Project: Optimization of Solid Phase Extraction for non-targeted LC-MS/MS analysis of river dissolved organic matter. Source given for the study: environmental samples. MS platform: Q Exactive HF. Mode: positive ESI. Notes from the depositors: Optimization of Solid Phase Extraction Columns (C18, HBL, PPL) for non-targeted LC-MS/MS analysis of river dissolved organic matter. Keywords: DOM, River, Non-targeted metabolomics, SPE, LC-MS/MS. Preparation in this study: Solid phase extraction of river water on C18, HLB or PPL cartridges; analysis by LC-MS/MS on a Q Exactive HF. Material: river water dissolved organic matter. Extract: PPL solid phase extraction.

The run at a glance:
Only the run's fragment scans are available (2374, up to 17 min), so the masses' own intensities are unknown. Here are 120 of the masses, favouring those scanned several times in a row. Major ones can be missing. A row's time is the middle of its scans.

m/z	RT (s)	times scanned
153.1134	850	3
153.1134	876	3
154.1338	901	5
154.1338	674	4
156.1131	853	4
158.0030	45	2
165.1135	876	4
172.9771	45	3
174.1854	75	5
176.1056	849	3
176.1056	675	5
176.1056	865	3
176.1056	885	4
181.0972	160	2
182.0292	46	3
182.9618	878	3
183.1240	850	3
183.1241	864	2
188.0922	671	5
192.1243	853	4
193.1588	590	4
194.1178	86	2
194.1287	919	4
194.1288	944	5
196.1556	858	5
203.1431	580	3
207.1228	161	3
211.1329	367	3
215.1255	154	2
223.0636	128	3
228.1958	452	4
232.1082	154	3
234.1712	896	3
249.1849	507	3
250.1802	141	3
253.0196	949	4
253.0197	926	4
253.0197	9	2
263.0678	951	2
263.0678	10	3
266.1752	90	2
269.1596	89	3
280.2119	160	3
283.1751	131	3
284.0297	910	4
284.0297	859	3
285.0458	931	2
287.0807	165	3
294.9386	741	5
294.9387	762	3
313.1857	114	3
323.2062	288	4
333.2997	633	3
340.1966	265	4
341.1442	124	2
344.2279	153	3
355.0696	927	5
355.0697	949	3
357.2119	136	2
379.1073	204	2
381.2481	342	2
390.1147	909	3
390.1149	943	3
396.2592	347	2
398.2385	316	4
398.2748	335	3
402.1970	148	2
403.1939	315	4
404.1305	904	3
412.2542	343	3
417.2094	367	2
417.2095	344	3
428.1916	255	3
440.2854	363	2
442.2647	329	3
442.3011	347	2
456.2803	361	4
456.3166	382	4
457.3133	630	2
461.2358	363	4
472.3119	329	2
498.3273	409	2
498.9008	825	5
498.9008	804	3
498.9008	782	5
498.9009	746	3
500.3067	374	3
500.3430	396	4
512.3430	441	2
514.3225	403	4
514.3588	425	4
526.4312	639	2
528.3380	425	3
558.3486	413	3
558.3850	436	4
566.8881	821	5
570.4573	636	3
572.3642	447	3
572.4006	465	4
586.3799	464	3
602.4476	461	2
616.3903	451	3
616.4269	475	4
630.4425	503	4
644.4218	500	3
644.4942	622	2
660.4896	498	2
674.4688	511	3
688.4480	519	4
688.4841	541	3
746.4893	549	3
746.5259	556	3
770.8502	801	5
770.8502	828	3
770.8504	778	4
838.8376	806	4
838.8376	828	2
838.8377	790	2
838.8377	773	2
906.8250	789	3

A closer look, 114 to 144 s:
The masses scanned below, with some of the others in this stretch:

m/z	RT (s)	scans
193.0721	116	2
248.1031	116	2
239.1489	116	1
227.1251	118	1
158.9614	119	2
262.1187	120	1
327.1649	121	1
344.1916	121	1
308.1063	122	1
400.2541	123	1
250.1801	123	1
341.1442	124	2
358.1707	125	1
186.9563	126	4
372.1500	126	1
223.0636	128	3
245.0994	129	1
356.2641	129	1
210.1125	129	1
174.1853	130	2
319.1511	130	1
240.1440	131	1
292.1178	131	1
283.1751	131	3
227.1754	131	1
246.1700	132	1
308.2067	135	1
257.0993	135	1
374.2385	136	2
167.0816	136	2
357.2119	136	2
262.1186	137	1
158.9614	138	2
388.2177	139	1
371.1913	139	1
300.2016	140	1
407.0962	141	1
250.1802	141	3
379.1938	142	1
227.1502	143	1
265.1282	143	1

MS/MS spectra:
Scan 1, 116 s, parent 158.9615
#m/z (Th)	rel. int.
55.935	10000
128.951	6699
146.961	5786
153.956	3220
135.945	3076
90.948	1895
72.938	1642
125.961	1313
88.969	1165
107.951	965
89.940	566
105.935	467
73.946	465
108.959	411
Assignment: Likely salt cluster ion. Estimated probability 0.80.

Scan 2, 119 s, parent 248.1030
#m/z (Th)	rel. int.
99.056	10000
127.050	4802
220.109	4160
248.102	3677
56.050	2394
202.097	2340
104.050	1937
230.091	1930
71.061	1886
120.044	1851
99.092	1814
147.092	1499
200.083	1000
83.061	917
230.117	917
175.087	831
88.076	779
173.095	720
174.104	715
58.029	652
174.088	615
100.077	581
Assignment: C12H14N3O3+; most likely C12H13N3O3 as [M+H]+. No structure assigned. Estimated probability 0.78.
Annotated peaks:
  248.102 C12H14N3O3+ (precursor)
  220.109 C11H14N3O2+ loss of CO
  202.097 C11H12N3O+ loss of CH2O2
  200.083 C11H10N3O+ loss of CH4O2
  175.087 C10H11N2O+ loss of C2H3NO2
  174.104 C10H12N3+ loss of C2H2O3
  147.092 C9H11N2+
  127.050 C5H7N2O2+
  120.044 C7H6NO+
  104.050 C7H6N+
  99.056 C4H7N2O+
  88.076 C4H10NO+
  83.061 C4H7N2+
  71.061 C3H7N2+
  58.029 C2H4NO+
  56.050 C3H6N+

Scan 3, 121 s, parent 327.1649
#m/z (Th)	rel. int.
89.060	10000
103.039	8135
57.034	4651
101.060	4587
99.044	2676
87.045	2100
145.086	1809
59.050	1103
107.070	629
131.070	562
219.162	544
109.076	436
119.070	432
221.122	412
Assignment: C13H27O9+; most likely C13H26O9 as [M+H]+. No structure assigned. Estimated probability 0.98.
Annotated peaks:
  145.086 C7H13O3+
  131.070 C6H11O3+
  119.070 C5H11O3+
  107.070 C4H11O3+
  103.039 C4H7O3+
  101.060 C5H9O2+
  99.044 C5H7O2+
  89.060 C4H9O2+
  87.045 C4H7O2+
  59.050 C3H7O+
  57.034 C3H5O+

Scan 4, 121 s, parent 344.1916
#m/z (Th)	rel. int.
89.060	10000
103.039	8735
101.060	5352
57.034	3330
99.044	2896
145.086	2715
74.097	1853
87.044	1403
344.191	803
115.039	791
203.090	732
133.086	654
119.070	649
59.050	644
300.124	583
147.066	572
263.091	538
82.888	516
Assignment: Appears at about the same time as scan 3, and the two masses fit one molecule, C13H26O9, as [M+H]+ there and [M+NH4]+ here. Without that clue: Ranked ion formulas (unconfirmed): C13H30NO9+, score 0.78. Under C13H30NO9+: fragment formulas: 147.066 C6H11O4+, 145.086 C7H13O3+, 133.086 C6H13O3+, 119.070 C5H11O3+, 115.039 C5H7O3+, 103.039 C4H7O3+, 101.060 C5H9O2+, 99.044 C5H7O2+, 89.060 C4H9O2+, 87.044 C4H7O2+, 59.050 C3H7O+, 57.034 C3H5O+.

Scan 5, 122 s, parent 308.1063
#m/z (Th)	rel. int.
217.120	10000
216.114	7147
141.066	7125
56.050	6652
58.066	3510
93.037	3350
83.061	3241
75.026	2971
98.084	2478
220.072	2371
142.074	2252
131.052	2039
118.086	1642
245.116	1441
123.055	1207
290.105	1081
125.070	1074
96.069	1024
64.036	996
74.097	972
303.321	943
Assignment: Fragments with one fitting formula: 141.066 C6H9N2O2+, 118.086 C5H12NO2+, 83.061 C4H7N2+, 74.097 C4H12N+.

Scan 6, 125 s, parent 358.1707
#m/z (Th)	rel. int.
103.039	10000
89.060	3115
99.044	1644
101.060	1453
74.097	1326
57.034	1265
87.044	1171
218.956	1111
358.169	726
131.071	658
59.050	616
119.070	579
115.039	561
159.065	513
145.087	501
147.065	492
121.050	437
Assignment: Ranked ion formulas (unconfirmed): C13H28NO10+, score 0.83. Under C13H28NO10+: fragments: 159.065 C7H11O4+, 147.065 C6H11O4+, 145.087 C7H13O3+, 131.071 C6H11O3+, 121.050 C4H9O4+, 119.070 C5H11O3+, 115.039 C5H7O3+, 103.039 C4H7O3+, 101.060 C5H9O2+, 99.044 C5H7O2+, 89.060 C4H9O2+, 87.044 C4H7O2+, 59.050 C3H7O+, 57.034 C3H5O+.

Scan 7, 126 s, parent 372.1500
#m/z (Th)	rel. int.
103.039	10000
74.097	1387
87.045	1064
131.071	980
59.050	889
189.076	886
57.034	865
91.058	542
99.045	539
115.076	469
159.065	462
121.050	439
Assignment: C13H26NO11+; most likely C13H22O11 as [M+NH4]+. No structure assigned. Estimated probability 0.80.
Annotated peaks:
  189.076 C8H13O5+
  159.065 C7H11O4+
  131.071 C6H11O3+
  121.050 C4H9O4+
  115.076 C6H11O2+
  103.039 C4H7O3+
  99.045 C5H7O2+
  87.045 C4H7O2+
  59.050 C3H7O+
  57.034 C3H5O+

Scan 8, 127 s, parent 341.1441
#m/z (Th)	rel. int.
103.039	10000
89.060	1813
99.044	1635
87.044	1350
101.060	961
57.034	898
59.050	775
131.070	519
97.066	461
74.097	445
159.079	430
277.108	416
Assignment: Ion formula probably C13H25O10+. Estimated probability 0.58.
Annotated peaks:
  131.070 C6H11O3+
  103.039 C4H7O3+
  101.060 C5H9O2+
  99.044 C5H7O2+
  97.066 C6H9O+
  89.060 C4H9O2+
  87.044 C4H7O2+
  59.050 C3H7O+
  57.034 C3H5O+

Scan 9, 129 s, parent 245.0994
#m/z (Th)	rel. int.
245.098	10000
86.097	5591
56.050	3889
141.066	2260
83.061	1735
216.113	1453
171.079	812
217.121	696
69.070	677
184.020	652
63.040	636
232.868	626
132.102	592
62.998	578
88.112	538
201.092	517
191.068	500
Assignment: Fragments with one fitting formula: 141.066 C6H9N2O2+, 86.097 C5H12N+, 83.061 C4H7N2+, 69.070 C5H9+. Often a marker: 86.097 (leucine or isoleucine immonium); isomers are possible.

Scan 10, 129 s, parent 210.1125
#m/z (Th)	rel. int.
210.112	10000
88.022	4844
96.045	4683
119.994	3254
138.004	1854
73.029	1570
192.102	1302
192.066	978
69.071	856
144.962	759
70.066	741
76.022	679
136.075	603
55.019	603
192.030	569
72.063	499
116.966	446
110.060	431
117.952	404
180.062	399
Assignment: C11H16NO3+; most likely C11H15NO3 as [M+H]+. No structure assigned.

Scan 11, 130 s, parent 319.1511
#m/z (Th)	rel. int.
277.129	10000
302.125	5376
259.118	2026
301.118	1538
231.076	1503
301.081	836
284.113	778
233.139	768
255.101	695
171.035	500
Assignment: Ion formula probably C14H19N6O3+. Estimated probability 0.77.
Annotated peaks:
  302.125 C14H16N5O3+ loss of NH3
  301.118 C14H15N5O3+•
  277.129 C13H17N4O3+ loss of CH2N2
  233.139 C12H17N4O+ loss of C2H2N2O2
  231.076 C12H11N2O3+ loss of C2H8N4

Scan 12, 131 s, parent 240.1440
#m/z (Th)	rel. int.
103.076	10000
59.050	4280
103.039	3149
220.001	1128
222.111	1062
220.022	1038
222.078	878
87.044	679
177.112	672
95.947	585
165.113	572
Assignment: C9H22NO6+; most likely C9H18O6 as [M+NH4]+. No structure assigned. Estimated probability 0.96.
Annotated peaks:
  177.112 C8H17O4+ loss of CH5NO2
  165.113 C7H17O4+ loss of C2H5NO2
  103.076 C5H11O2+
  103.039 C4H7O3+
  87.044 C4H7O2+
  59.050 C3H7O+

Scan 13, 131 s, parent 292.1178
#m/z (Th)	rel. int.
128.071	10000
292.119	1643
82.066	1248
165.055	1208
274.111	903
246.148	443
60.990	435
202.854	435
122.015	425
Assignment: Composition C15H18NO5+; not identified further. Estimated probability 0.99.
Annotated peaks:
  292.119 C15H18NO5+ (precursor)
  165.055 C9H9O3+
  128.071 C6H10NO2+
  82.066 C5H8N+

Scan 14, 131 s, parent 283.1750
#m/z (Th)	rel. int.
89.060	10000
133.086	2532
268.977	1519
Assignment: [M+H]+ of C12H26O7, probably Hexaethylene glycol, OCCOCCOCCOCCOCCOCCO. Estimated probability 0.82. Class: Organooxygen compounds.
Candidates for C12H26O7 [M+H]+, with the chance of each:
  Hexaethylene glycol, OCCOCCOCCOCCOCCOCCO, p=82%
  not listed, p=18%
Annotated peaks:
  133.086 C6H13O3+ (piece *CCOCCOCCO)
  89.060 C4H9O2+ (piece *CCOCCO)

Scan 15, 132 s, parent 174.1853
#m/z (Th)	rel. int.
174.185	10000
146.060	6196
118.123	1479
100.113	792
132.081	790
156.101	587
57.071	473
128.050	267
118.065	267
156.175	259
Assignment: Composition C10H24NO+; not identified further.

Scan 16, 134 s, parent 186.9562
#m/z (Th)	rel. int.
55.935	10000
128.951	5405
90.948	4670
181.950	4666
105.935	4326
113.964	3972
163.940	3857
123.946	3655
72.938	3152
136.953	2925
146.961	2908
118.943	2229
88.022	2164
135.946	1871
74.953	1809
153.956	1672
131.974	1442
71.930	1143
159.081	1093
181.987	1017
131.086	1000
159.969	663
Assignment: Likely inorganic or metal-containing ion. Estimated probability 0.80.

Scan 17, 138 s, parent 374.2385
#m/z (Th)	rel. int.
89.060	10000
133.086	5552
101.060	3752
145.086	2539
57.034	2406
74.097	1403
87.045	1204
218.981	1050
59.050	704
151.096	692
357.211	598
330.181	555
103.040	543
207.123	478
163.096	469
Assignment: Tentatively 1,3-bis[2-[2-(2-hydroxyethoxy)ethoxy]ethoxy]propan-2-ol, OCCOCCOCCOCC(O)COCCOCCOCCO or a related isomer (C15H32O9, [M+NH4]+). Estimated probability 0.50. Class: Glycerolipids.
Candidates for C15H32O9 [M+NH4]+, with the chance of each:
  1,3-bis[2-[2-(2-hydroxyethoxy)ethoxy]ethoxy]propan-2-ol, OCCOCCOCCOCC(O)COCCOCCOCCO, p=32%
  OCCOCCOCC(COCCOCCO)OCCOCCO, p=7%
  OCCOCCOCCOCCOCCOCCOCC(O)CO, p=4%
  not listed, p=57%
Annotated peaks:
  163.096 C7H15O4+
  151.096 C6H15O4+
  145.086 C7H13O3+
  133.086 C6H13O3+
  103.040 C4H7O3+
  101.060 C5H9O2+
  89.060 C4H9O2+
  87.045 C4H7O2+
  59.050 C3H7O+
  57.034 C3H5O+

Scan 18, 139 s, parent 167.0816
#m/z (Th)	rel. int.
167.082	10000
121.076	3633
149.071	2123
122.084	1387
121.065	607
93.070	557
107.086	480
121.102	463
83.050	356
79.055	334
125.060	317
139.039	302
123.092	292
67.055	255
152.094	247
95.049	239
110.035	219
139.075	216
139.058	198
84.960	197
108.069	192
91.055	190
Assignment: C8H11N2O2+; most likely C8H10N2O2 as [M+H]+. No structure assigned. Estimated probability 0.96.
Annotated peaks:
  167.082 C8H11N2O2+ (precursor)
  149.071 C8H9N2O+ loss of H2O
  125.060 C7H9O2+ loss of CH2N2
  123.092 C7H11N2+ loss of CO2
  122.084 C7H10N2+•
  121.076 C7H9N2+ loss of CH2O2
  95.049 C6H7O+ loss of C2H4N2O
  93.070 C7H9+ loss of CH2N2O2
  91.055 C7H7+ loss of CH4N2O2
  83.050 C5H7O+ loss of C3H4N2O
  79.055 C6H7+ loss of C2H4N2O2
  67.055 C5H7+

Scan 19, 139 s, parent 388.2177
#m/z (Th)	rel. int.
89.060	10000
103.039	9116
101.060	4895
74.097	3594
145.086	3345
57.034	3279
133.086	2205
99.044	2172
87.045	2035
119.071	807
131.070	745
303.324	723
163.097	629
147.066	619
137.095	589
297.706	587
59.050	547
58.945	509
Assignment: Likely magnesium adduct ion: MgC17H34NO7+. Estimated probability 0.52.

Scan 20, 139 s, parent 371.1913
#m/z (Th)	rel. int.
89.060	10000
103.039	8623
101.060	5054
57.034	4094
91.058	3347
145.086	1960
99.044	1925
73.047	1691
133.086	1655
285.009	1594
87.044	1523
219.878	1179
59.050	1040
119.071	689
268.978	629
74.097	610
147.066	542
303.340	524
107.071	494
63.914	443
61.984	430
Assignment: C15H31O10+; most likely C15H30O10 as [M+H]+. No structure assigned. Estimated probability 0.98.
Annotated peaks:
  147.066 C6H11O4+
  145.086 C7H13O3+
  133.086 C6H13O3+
  119.071 C5H11O3+
  107.071 C4H11O3+
  103.039 C4H7O3+
  101.060 C5H9O2+
  99.044 C5H7O2+
  89.060 C4H9O2+
  87.044 C4H7O2+
  59.050 C3H7O+
  57.034 C3H5O+

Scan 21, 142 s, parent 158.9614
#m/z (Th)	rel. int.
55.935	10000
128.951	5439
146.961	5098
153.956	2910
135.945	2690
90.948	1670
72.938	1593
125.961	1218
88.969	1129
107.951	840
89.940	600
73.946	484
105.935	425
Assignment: Likely salt cluster ion. Estimated probability 0.80.

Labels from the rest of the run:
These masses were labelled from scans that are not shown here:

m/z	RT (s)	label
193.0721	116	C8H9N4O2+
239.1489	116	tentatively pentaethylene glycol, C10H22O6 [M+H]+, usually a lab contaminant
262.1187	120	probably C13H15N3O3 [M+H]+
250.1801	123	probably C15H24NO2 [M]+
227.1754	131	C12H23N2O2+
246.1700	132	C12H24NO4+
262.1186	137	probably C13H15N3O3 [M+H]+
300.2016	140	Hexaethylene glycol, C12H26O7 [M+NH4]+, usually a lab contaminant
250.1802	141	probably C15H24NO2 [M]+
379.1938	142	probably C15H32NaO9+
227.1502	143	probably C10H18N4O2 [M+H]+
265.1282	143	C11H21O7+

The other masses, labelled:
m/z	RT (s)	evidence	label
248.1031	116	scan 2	probably C12H13N3O3 [M+H]+
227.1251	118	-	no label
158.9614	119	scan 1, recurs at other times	probably a salt cluster ion (perhaps background, or a peak's tail)
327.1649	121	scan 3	probably C13H26O9 [M+H]+
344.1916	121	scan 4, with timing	probably [M+NH4]+ of the molecule that gives 327.1649 (C13H26O9)
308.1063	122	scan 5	no label
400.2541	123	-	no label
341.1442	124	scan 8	tentatively C13H25O10+
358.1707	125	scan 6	no label
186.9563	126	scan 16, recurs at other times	probably an inorganic or metal-containing ion (perhaps background, or a peak's tail)
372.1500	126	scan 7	probably C13H22O11 [M+NH4]+
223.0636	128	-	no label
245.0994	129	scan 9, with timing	probably [M+Na]+ of the molecule that gives 240.1440 (C9H18O6)
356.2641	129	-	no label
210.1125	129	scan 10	probably C11H15NO3 [M+H]+
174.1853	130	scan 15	probably C10H24NO+
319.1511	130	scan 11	tentatively C14H19N6O3+
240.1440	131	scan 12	probably C9H18O6 [M+NH4]+
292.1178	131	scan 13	C15H18NO5+
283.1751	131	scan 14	likely Hexaethylene glycol, C12H26O7 [M+H]+, usually a lab contaminant
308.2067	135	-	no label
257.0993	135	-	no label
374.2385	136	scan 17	tentatively 1,3-bis[2-[2-(2-hydroxyethoxy)ethoxy]ethoxy]propan-2-ol or an isomer, C15H32O9 [M+NH4]+, usually a lab contaminant
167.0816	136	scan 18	probably C8H10N2O2 [M+H]+
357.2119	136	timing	probably [M+H]+ of the molecule that gives 374.2385 (C15H32O9), usually a lab contaminant
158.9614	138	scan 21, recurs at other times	probably a salt cluster ion (perhaps background, or a peak's tail)
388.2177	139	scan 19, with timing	probably [M+NH4]+ of the molecule that gives 371.1913 (C15H30O10)
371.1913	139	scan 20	probably C15H30O10 [M+H]+
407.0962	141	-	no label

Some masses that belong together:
- At 121 s, 2 masses probably come from one molecule, C13H26O9: 327.1649 [M+H]+ and 344.1916 [M+NH4]+.
- At 131 s, 2 masses probably come from one molecule, C9H18O6: 240.1440 [M+NH4]+ and 245.0994 [M+Na]+.
- At 136 s, 2 masses probably come from one molecule, tentatively 1,3-bis[2-[2-(2-hydroxyethoxy)ethoxy]ethoxy]propan-2-ol or an isomer (C15H32O9), usually a lab contaminant: 374.2385 [M+NH4]+ and 357.2119 [M+H]+.
- At 139 s, 2 masses probably come from one molecule, C15H30O10: 371.1913 [M+H]+ and 388.2177 [M+NH4]+.